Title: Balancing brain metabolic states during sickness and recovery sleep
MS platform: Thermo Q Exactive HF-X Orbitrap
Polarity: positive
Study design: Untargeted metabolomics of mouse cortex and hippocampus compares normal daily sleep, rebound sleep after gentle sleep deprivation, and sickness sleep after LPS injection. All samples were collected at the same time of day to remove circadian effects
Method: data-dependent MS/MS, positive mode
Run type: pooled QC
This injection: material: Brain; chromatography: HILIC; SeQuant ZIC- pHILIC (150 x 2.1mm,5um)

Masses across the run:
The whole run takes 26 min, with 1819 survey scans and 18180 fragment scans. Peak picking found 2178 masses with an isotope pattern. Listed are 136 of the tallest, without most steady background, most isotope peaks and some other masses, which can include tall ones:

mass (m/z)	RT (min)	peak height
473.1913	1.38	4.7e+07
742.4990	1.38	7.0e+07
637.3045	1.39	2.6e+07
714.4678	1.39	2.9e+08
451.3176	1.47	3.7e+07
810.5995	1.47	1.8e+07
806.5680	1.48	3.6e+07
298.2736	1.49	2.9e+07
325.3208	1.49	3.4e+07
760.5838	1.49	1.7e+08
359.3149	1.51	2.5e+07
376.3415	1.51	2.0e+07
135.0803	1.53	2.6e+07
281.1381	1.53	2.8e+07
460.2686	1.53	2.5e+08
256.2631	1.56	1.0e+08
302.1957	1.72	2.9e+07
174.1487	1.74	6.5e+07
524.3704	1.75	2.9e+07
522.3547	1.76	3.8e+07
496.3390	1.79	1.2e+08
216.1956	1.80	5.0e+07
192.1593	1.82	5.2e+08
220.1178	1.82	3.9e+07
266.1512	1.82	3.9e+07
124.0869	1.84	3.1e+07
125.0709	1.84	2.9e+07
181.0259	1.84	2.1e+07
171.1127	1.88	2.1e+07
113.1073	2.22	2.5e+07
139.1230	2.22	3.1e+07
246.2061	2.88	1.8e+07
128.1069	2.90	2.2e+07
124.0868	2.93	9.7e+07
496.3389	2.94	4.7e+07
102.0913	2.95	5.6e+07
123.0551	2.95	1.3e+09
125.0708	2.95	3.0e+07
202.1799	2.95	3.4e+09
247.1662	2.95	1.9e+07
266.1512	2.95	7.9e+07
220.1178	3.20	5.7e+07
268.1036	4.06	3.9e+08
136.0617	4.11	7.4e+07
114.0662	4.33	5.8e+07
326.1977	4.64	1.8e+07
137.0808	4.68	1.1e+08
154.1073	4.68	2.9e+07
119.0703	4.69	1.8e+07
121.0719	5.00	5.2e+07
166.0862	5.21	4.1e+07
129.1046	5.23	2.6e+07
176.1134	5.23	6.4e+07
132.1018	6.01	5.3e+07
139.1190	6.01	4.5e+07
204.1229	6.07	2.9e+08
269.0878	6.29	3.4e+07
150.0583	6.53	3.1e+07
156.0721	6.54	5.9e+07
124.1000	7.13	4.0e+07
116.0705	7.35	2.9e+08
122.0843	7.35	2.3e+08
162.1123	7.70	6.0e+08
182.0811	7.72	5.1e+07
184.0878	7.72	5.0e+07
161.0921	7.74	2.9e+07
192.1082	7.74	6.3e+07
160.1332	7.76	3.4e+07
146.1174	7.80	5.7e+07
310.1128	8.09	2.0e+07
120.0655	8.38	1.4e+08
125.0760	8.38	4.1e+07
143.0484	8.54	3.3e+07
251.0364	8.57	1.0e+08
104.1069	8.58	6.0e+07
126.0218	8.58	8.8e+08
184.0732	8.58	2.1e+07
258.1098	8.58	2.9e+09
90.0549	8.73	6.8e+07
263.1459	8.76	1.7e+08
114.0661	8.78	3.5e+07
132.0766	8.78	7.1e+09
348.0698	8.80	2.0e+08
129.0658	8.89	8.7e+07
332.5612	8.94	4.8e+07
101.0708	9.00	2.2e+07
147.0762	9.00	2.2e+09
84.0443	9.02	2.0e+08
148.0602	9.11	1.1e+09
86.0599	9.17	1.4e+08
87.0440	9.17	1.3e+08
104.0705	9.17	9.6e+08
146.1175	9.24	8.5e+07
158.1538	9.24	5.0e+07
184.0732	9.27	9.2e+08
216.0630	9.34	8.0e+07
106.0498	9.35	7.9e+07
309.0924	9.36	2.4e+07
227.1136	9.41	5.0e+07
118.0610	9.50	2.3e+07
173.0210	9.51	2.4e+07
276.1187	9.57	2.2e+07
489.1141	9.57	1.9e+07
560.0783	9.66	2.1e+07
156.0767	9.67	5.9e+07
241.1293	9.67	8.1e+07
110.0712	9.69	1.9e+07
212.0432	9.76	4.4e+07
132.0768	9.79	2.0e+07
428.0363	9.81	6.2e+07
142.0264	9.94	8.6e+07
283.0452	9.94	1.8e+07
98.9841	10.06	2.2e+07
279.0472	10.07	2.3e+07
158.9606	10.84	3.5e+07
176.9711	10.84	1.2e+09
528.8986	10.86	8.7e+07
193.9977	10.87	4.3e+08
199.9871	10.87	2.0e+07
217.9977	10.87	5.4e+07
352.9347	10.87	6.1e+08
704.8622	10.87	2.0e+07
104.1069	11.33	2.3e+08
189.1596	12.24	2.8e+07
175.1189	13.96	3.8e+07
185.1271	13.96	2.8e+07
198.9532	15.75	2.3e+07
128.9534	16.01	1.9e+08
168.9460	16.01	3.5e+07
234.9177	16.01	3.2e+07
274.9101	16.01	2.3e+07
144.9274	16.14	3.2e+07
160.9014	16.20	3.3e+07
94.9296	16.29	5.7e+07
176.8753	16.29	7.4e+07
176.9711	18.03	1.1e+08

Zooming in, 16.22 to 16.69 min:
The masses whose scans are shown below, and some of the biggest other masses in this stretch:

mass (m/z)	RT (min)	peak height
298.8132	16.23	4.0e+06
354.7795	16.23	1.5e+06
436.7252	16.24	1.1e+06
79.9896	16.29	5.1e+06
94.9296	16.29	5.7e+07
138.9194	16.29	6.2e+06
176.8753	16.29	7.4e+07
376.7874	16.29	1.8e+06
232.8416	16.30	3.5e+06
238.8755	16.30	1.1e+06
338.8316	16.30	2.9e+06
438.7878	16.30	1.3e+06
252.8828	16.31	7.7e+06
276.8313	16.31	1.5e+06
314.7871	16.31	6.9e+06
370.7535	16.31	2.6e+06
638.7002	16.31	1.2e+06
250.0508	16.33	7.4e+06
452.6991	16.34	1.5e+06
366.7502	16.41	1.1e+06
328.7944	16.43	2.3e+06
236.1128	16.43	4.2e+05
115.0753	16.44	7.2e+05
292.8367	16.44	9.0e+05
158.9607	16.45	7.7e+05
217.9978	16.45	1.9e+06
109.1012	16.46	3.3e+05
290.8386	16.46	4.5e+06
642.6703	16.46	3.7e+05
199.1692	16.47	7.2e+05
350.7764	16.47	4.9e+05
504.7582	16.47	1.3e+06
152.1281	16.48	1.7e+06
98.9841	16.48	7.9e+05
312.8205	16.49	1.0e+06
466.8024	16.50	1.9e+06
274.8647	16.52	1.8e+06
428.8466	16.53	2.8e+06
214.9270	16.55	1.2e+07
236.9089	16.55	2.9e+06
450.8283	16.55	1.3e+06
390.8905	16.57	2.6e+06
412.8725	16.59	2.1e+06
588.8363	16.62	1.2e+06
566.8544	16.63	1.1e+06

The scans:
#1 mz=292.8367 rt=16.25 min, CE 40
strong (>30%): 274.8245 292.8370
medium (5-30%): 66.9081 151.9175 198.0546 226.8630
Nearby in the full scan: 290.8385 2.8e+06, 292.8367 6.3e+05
Likely inorganic or metal-containing ion. (p = 0.65)

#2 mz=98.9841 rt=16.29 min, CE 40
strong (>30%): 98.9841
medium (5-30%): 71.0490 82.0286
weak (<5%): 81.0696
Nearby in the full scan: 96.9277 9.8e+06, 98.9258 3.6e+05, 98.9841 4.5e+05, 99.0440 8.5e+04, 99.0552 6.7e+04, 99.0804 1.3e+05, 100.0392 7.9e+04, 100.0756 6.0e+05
Tentative composition H4O4P+. Possibly formed in the source. The spectrum may be mixed.

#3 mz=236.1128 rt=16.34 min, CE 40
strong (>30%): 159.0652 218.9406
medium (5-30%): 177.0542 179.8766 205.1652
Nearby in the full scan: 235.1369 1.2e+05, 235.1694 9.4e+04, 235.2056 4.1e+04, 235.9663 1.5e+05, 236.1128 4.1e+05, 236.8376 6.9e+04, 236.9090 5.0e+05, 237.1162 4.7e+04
Tentatively triacetin, CC(=O)OCC(COC(C)=O)OC(C)=O or a related isomer (C9H14O6, [M+NH4]+).

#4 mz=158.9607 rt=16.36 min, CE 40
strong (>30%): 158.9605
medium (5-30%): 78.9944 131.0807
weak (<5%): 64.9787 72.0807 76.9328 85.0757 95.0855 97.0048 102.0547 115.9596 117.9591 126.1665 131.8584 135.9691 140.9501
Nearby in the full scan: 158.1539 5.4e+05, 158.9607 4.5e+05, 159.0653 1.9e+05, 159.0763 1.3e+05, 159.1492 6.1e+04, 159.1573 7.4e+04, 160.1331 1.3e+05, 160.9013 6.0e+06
The ion is CH5O5P2+. This ion alone may not settle the call. The spectrum may be mixed.

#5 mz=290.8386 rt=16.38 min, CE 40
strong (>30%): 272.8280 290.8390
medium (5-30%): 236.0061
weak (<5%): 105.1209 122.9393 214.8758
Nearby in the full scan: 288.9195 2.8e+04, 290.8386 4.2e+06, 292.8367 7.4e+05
Likely inorganic or metal-containing ion. (p = 0.65)

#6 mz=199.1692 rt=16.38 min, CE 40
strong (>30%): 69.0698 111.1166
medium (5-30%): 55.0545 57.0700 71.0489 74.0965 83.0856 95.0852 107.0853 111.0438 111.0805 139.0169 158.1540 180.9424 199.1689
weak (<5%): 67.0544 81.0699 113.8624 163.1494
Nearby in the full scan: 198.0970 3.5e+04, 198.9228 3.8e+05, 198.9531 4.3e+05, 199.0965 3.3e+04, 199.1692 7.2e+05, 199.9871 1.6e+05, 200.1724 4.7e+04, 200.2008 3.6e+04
C12H23O2+; most likely C12H22O2 as [M+H]+. No structure assigned. (p = 0.88) The spectrum may be mixed.
Fragment ions: 55.0545 = C4H7+; 57.0700 = C4H9+; 67.0544 = C5H7+; 69.0698 = C5H9+; 71.0489 = C4H7O+; 81.0699 = C6H9+; 83.0856 = C6H11+; 95.0852 = C7H11+; 107.0853 = C8H11+; 111.0805 = C7H11O+ (C5H12O lost); 111.1166 = C8H15+ (C4H8O2 lost); 199.1689 = C12H23O2+ precursor

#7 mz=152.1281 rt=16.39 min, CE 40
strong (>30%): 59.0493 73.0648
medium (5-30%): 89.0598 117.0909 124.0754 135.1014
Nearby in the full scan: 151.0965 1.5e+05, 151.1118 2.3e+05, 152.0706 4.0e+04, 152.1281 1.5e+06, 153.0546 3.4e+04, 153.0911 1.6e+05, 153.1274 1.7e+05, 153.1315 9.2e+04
C6H18NO3+; most likely C6H14O3 as [M+NH4]+. No structure assigned. (p = 0.96). Class: Organooxygen compounds.
Fragment ions: 59.0493 = C3H7O+; 73.0648 = C4H9O+; 89.0598 = C4H9O2+; 117.0909 = C6H13O2+ (H2O + NH3 lost); 135.1014 = C6H15O3+ (NH3 lost)

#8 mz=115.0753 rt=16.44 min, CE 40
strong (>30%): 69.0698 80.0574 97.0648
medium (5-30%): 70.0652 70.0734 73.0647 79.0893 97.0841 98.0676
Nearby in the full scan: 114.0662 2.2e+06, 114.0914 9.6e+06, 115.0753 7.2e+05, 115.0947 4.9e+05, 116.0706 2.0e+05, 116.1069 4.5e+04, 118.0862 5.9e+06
C6H11O2+; most likely C6H10O2 as [M+H]+. No structure assigned. (p = 1.00). Class: Lactones.
Candidates for C6H10O2 [M+H]+, with the chance of each: Caprolactone, O=C1CCCCCO1: 26%; Hexane-2,5-dione, CC(=O)CCC(C)=O: 4%; Gamma-Caprolactone, CCC1CCC(=O)O1: 4%; 3,4-hexanedione, CCC(=O)C(=O)CC: 4%; not listed: 62%
Fragment ions: 69.0698 = C5H9+ (CH2O2 lost); 73.0647 = C4H9O+ (C2H2O lost); 97.0648 = C6H9O+ (H2O lost)

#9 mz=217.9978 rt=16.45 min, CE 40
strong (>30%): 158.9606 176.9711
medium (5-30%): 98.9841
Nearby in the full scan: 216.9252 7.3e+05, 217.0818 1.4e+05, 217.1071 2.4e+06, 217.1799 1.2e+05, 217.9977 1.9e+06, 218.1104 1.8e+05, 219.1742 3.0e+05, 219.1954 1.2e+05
Tentative composition C3H10NO6P2+. (p = 0.68). Class: Organic phosphonic acids and derivatives.
Fragment ions: 158.9606 = CH5O5P2+ (C2H5NO lost); 176.9711 = CH7O6P2+ (C2H3N lost)

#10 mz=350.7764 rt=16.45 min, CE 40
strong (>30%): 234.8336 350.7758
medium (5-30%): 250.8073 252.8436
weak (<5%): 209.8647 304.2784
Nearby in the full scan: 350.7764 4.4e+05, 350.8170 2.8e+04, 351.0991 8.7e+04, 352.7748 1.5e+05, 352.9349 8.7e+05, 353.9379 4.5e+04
Likely inorganic or metal-containing ion. (p = 0.80)

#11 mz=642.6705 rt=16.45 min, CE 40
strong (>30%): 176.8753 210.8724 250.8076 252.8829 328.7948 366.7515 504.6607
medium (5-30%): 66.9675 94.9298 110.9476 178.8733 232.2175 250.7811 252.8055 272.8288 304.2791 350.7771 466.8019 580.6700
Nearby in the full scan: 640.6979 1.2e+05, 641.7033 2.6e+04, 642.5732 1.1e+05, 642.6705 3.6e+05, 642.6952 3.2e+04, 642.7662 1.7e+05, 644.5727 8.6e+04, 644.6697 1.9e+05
Likely inorganic or metal-containing ion. (p = 0.65)

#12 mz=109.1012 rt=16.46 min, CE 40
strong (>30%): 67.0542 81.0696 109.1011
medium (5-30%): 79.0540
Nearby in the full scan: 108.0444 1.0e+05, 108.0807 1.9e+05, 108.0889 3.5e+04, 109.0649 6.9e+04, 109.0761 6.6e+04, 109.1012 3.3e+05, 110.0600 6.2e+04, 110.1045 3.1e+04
The ion is C8H13+. (p = 1.00).
Fragment ions: 67.0542 = C5H7+ (C3H6 lost); 79.0540 = C6H7+ (C2H6 lost); 81.0696 = C6H9+ (C2H4 lost); 109.1011 = C8H13+ precursor

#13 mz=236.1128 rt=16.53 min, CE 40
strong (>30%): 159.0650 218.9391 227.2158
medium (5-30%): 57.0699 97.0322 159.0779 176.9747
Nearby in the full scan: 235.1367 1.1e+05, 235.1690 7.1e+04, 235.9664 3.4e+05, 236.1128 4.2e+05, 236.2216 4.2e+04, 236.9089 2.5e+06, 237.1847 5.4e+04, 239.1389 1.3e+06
The ion is C9H18NO6+. A better scan would help confirm this. Some main peaks are unassigned, so the spectrum may be mixed.

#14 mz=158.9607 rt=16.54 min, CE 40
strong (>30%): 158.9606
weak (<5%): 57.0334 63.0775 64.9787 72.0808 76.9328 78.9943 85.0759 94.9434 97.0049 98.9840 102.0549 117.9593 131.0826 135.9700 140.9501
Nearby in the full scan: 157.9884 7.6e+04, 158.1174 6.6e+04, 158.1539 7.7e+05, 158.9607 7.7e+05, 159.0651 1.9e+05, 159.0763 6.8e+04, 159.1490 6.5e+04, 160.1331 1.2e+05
The ion is CH5O5P2+. This ion alone may not settle the call.

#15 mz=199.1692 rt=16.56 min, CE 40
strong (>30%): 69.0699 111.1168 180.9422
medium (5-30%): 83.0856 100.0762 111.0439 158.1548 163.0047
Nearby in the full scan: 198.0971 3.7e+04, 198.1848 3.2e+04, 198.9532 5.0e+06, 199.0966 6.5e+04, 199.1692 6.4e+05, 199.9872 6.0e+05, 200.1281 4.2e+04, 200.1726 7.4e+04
The ion is C12H23O2+. (p = 0.97).
Fragment ions: 69.0699 = C5H9+; 83.0856 = C6H11+; 111.1168 = C8H15+ (C4H8O2 lost)

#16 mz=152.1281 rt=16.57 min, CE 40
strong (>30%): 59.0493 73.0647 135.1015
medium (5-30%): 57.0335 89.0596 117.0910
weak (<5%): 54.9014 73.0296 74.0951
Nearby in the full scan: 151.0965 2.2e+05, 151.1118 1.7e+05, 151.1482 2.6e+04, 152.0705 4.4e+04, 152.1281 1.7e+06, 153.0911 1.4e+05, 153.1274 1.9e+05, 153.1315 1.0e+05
C6H18NO3+; most likely C6H14O3 as [M+NH4]+. No structure assigned. (p = 0.95). Class: Organooxygen compounds.
Fragment ions: 57.0335 = C3H5O+; 59.0493 = C3H7O+; 73.0647 = C4H9O+; 89.0596 = C4H9O2+; 117.0910 = C6H13O2+ (H2O + NH3 lost); 135.1015 = C6H15O3+ (NH3 lost)

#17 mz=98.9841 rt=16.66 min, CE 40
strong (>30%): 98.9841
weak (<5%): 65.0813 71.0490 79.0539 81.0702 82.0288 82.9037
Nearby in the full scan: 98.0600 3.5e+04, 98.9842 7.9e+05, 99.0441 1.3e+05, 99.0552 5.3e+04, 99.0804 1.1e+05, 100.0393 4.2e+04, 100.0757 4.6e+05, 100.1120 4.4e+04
Tentative composition C2H4KO2+. Possibly formed in the source.

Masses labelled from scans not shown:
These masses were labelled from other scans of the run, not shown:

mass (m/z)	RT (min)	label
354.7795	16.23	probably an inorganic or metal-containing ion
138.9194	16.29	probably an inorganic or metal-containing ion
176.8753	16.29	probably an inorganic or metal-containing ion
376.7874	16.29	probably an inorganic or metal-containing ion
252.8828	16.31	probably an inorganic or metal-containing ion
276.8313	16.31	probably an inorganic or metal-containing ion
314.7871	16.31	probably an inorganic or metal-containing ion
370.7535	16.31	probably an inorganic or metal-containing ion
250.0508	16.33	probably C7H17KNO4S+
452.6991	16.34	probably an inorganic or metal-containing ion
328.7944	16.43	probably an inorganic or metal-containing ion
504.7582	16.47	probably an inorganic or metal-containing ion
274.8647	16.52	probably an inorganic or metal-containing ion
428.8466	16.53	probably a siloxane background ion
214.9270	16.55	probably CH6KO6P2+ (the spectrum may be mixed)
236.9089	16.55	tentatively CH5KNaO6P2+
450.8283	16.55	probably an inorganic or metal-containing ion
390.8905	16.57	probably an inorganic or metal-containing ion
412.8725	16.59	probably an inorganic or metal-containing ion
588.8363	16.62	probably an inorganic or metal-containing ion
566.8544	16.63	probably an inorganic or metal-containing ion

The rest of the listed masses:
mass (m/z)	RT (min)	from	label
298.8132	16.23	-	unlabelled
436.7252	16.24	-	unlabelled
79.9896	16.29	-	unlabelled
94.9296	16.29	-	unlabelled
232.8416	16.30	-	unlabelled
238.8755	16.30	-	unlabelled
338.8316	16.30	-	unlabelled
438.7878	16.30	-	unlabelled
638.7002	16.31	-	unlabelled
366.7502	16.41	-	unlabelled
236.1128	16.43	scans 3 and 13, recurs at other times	tentatively triacetin or an isomer, C9H14O6 [M+NH4]+ (perhaps background, or a peak's tail)
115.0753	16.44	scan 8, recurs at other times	probably C6H10O2 [M+H]+ (perhaps background, or a peak's tail)
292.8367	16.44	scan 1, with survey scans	probably an isotope peak of 290.8386
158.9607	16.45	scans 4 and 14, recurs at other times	probably CH5O5P2+ (the spectrum may be mixed) (perhaps background, or a peak's tail)
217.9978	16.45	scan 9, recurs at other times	tentatively C3H10NO6P2+ (perhaps background, or a peak's tail)
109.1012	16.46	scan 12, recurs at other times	C8H13+ (perhaps background, or a peak's tail)
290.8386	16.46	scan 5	probably an inorganic or metal-containing ion
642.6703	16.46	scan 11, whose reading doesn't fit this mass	unlabelled
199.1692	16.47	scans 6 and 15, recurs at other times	probably C12H22O2 [M+H]+ (the spectrum may be mixed) (perhaps background, or a peak's tail)
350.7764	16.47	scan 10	probably an inorganic or metal-containing ion
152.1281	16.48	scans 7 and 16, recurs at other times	probably C6H14O3 [M+NH4]+ (perhaps background, or a peak's tail)
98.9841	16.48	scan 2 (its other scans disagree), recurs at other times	tentatively H4O4P+ (the spectrum may be mixed) (perhaps background, or a peak's tail)
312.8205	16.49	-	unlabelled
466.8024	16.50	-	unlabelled